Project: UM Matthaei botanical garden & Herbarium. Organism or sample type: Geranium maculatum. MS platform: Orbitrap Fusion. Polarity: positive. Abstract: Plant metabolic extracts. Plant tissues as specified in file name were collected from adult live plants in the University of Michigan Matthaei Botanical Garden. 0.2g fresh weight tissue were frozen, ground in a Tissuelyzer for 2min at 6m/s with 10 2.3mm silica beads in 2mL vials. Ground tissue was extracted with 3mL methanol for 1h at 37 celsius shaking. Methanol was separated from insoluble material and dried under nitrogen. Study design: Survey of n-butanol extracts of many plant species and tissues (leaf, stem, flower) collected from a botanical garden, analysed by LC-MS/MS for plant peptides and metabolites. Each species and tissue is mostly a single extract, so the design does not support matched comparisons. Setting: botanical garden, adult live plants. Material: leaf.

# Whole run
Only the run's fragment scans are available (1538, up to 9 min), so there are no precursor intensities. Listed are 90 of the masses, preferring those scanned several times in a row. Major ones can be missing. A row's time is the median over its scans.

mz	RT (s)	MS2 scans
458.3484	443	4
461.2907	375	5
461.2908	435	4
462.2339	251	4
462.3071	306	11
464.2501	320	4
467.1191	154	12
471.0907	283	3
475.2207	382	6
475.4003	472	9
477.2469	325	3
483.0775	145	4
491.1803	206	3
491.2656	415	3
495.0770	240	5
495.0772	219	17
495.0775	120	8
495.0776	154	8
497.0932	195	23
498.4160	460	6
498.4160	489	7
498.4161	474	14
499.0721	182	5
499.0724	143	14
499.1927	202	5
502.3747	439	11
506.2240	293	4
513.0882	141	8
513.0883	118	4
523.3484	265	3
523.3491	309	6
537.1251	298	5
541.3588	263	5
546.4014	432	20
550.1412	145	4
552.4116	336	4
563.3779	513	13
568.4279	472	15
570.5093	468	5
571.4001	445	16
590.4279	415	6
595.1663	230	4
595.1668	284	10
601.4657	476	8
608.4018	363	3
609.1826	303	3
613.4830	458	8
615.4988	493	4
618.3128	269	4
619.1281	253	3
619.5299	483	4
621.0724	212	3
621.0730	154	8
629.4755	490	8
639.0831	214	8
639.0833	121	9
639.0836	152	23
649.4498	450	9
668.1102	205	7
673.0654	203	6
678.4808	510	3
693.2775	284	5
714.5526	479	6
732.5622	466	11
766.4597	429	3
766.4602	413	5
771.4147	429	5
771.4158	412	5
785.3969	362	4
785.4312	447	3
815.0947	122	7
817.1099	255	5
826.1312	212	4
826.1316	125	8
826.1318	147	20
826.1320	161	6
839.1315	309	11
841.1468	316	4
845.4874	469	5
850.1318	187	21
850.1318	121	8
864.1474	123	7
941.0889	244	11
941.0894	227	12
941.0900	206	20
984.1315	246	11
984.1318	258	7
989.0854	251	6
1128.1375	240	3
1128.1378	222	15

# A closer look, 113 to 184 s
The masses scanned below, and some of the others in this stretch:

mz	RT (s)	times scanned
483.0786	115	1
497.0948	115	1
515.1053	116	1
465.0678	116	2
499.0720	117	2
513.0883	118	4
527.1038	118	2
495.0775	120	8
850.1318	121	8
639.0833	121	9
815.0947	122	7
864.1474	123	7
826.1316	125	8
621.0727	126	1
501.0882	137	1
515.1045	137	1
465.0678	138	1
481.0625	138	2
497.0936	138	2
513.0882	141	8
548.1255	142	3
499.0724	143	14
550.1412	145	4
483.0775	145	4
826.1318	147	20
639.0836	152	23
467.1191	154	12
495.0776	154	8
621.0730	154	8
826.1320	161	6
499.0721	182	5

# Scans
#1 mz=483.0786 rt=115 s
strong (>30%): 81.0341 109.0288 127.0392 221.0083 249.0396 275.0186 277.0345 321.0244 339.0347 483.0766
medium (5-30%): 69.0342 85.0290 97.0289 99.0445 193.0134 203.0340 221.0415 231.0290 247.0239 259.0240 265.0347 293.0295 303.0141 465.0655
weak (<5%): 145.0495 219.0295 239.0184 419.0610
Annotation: The ion is C20H19O14+.

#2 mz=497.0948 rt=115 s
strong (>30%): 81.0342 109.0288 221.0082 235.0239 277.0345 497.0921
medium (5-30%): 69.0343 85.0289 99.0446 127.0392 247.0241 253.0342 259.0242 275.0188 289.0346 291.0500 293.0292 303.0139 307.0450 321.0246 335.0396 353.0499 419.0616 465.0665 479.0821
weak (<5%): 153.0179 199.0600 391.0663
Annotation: The ion is C21H21O14+.

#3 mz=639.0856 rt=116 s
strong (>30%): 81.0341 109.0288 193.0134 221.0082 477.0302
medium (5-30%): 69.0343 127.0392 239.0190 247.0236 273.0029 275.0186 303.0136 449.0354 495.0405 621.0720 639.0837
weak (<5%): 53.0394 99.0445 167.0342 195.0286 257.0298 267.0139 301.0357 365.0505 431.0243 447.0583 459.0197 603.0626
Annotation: Formula candidates: C26H23O19+, score 0.68. Under C26H23O19+: fragment formulas: 193.0134 C9H5O5+, 109.0288 C6H5O2+, 81.0341 C5H5O+. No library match.

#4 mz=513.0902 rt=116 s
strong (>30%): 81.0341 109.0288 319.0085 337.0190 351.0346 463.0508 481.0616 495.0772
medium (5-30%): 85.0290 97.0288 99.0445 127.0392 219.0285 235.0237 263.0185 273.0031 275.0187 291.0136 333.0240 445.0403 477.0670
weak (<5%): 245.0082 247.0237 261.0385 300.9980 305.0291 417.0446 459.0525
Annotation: Assigned ions: 495.0772 C21H19O14+, 481.0616 C20H17O14+, 463.0508 C20H15O13+. C21H21O15+; most likely C21H20O15 as [M+H]+. No structure assigned.

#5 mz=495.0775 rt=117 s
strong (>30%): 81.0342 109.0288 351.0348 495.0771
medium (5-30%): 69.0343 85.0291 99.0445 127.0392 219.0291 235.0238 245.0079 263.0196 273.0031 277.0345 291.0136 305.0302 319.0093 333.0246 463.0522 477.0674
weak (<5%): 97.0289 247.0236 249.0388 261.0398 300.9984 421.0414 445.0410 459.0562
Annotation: Comes out with scan 4, and the two masses fit one molecule, C21H20O15, as [M+H]+ there and [M+H-H2O]+ here. The ion is then C21H19O14+.

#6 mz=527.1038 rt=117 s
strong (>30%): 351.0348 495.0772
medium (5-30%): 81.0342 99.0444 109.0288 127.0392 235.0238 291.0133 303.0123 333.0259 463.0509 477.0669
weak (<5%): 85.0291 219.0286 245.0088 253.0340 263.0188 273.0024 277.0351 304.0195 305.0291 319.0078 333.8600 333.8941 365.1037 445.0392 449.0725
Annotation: Level 4: C22H22O15 | [M+H]+.

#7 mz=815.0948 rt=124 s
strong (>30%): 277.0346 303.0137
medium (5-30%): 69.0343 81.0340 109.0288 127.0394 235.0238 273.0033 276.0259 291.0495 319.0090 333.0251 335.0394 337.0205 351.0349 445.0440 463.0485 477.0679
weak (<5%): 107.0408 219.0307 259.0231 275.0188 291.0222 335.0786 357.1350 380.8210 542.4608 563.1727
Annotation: Assigned ions: 333.0251 C15H9O9+, 291.0495 C14H11O7+, 277.0346 C13H9O7+, 109.0288 C6H5O2+, 81.0340 C5H5O+, 69.0343 C4H5O+. C35H27O23+; most likely C35H26O23 as [M+H]+. No structure assigned. Class: Tannins.

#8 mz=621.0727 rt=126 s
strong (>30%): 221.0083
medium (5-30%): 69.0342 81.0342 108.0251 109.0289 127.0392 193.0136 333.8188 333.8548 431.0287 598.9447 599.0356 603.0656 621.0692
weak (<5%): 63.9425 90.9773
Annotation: Peaks explained: 193.0136 C9H5O5+, 109.0289 C6H5O2+, 69.0342 C4H5O+. Ion formula probably C26H21O18+.

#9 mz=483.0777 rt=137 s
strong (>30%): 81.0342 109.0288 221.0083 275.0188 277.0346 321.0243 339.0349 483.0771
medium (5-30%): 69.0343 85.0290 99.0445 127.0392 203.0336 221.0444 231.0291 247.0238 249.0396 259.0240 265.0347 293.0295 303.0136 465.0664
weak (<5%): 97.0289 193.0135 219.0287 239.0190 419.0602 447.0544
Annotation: Fragment formulas: 339.0349 C14H11O10+, 321.0243 C14H9O9+, 277.0346 C13H9O7+. The ion is C20H19O14+.

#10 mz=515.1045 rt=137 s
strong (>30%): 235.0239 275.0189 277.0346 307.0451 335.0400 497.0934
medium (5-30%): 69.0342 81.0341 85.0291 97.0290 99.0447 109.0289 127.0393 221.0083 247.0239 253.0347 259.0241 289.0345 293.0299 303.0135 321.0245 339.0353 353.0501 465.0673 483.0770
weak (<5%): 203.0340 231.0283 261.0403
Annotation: Losses from the precursor: H2O to 497.0934, CH4O to 483.0770, C6H12O6 to 335.0400. Peaks explained: 497.0934 C21H21O14+, 335.0400 C15H11O9+, 307.0451 C14H11O8+, 277.0346 C13H9O7+, 275.0189 C13H7O7+, 235.0239 C11H7O6+. C21H23O15+; most likely C21H22O15 as [M+H]+. No structure assigned.

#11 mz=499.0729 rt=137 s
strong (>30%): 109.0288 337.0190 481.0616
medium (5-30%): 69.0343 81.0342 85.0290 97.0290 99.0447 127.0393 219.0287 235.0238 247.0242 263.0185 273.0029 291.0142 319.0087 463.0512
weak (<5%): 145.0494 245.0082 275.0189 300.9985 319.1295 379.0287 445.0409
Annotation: Assigned ions: 481.0616 C20H17O14+, 337.0190 C14H9O10+, 109.0288 C6H5O2+, 81.0342 C5H5O+. C20H19O15+; most likely C20H18O15 as [M+H]+. No structure assigned. Class: Tannins.
Structure candidates for C20H18O15 [M+H]+, most likely first: O=C1OC2C(COC(=O)c3cc(O)c(O)c4c3C3C1=CC(=O)C(O)(O4)C3(O)O)OC(O)C(O)C2O (in silico): 5%; O=C1OCC2OC(O)C(O)C(O)C2OC(=O)c2cc(O)c(O)c3c2C2C1=CC(=O)C(O)(O3)C2(O)O (in silico): 4%; O=C1OC2C(O)C(O)OC(COC(=O)c3cc(O)c(O)c4c3C3C1=CC(=O)C(O)(O4)C3(O)O)C2O (in silico): 3%; something else: 88%

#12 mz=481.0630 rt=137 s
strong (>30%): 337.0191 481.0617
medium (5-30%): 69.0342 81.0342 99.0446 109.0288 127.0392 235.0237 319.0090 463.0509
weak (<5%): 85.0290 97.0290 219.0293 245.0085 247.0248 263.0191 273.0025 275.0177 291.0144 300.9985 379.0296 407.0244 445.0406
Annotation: Losses from the precursor: C6H10O5 to 319.0090. Assigned ions: 463.0509 C20H15O13+, 337.0191 C14H9O10+. C20H17O14+; most likely C20H16O14 as [M+H]+. No structure assigned. Class: Tannins.

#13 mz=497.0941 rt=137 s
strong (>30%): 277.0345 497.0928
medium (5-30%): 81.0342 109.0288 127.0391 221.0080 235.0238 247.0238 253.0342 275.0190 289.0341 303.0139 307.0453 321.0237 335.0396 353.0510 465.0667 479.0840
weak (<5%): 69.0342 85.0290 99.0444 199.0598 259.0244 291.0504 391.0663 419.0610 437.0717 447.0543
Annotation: Comes out with scan 10, and together they fit one molecule, C21H22O15, as [M+H]+ there and [M+H-H2O]+ here. That would make the ion C21H21O14+.

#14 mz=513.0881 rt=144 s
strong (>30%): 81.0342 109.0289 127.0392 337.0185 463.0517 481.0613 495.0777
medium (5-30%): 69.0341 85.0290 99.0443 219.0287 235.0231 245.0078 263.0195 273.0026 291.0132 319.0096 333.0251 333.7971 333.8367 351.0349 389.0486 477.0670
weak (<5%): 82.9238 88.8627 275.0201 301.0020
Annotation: Losses from the precursor: H2O to 495.0777, CH4O to 481.0613, C6H10O5 to 351.0349, C6H12O6 to 333.0251. C21H21O15+; most likely C21H20O15 as [M+H]+. No structure assigned.

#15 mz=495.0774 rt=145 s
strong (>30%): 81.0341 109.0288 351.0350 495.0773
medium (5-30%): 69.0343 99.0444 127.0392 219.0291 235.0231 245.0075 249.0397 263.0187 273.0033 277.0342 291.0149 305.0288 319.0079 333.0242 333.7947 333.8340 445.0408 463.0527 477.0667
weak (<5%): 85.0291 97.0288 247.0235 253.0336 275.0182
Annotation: The ion is C21H19O14+.

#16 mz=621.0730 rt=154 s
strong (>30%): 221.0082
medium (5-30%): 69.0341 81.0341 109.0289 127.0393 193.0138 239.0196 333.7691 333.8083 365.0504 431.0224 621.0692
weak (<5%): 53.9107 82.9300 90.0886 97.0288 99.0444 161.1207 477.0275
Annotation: Fragments: 193.0138 C9H5O5+, 127.0393 C6H7O3+, 109.0289 C6H5O2+, 81.0341 C5H5O+. Ion formula probably C26H21O18+.

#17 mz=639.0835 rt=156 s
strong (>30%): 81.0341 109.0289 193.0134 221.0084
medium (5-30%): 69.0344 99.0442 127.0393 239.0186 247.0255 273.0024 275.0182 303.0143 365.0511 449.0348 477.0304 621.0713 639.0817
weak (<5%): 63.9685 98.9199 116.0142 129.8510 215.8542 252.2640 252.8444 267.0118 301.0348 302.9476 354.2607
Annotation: The ion is best explained as C21H26F3O17S+.

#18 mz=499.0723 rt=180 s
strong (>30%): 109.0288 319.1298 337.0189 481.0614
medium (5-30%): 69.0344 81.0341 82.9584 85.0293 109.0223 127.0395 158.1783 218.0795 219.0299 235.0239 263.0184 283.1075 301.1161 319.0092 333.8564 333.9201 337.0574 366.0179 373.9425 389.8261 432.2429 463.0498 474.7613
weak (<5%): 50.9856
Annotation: C20H19O15+; most likely C20H18O15 as [M+H]+. No structure assigned. Class: Tannins.
Structure candidates for C20H18O15 [M+H]+, most likely first: O=C1OC2C(COC(=O)c3cc(O)c(O)c4c3C3C1=CC(=O)C(O)(O4)C3(O)O)OC(O)C(O)C2O (in silico): 5%; O=C1OCC2OC(O)C(O)C(O)C2OC(=O)c2cc(O)c(O)c3c2C2C1=CC(=O)C(O)(O3)C2(O)O (in silico): 4%; O=C1OC2C(O)C(O)OC(COC(=O)c3cc(O)c(O)c4c3C3C1=CC(=O)C(O)(O4)C3(O)O)C2O (in silico): 3%; something else: 88%

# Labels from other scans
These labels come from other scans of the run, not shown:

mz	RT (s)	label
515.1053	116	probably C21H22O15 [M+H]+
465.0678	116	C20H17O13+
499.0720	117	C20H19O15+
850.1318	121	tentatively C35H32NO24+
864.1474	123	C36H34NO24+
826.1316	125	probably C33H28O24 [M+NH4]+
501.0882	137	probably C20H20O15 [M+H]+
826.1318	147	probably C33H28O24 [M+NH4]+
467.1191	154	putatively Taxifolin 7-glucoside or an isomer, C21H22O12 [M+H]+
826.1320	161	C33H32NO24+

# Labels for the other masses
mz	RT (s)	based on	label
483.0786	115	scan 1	C20H19O14+
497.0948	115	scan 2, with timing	probably [M+H-H2O]+ of the molecule that gives 515.1053 (C21H22O15)
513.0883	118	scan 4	probably C21H20O15 [M+H]+
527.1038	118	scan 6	probably C22H22O15 [M+H]+
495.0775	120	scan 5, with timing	probably [M+H-H2O]+ of the molecule that gives 513.0883 (C21H20O15)
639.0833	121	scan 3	unassigned
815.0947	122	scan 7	probably C35H26O23 [M+H]+
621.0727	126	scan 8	tentatively C26H21O18+
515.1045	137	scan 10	probably C21H22O15 [M+H]+
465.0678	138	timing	probably [M+H-2H2O]+ of the molecule that gives 501.0882 (C20H20O15)
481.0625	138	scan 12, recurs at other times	probably C20H16O14 [M+H]+ (perhaps background, or a peak's tail)
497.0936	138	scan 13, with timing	probably [M+H-H2O]+ of the molecule that gives 515.1045 (C21H22O15)
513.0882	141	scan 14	probably C21H20O15 [M+H]+
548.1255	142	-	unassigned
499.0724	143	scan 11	probably C20H18O15 [M+H]+
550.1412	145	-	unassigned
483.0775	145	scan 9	C20H19O14+
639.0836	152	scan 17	C21H26F3O17S+
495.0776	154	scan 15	C21H19O14+
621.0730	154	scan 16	tentatively C26H21O18+
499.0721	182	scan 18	probably C20H18O15 [M+H]+

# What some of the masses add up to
- At 116 s, 2 masses probably come from one molecule, C21H22O15: 515.1053 [M+H]+ and 497.0948 [M+H-H2O]+.
- At 118 s, 2 masses probably come from one molecule, C21H20O15: 513.0883 [M+H]+ and 495.0775 [M+H-H2O]+.
- At 137 s, 2 masses probably come from one molecule, C20H20O15: 501.0882 [M+H]+ and 465.0678 [M+H-2H2O]+.
- At 137 s, 2 masses probably come from one molecule, C21H22O15: 515.1045 [M+H]+ and 497.0936 [M+H-H2O]+.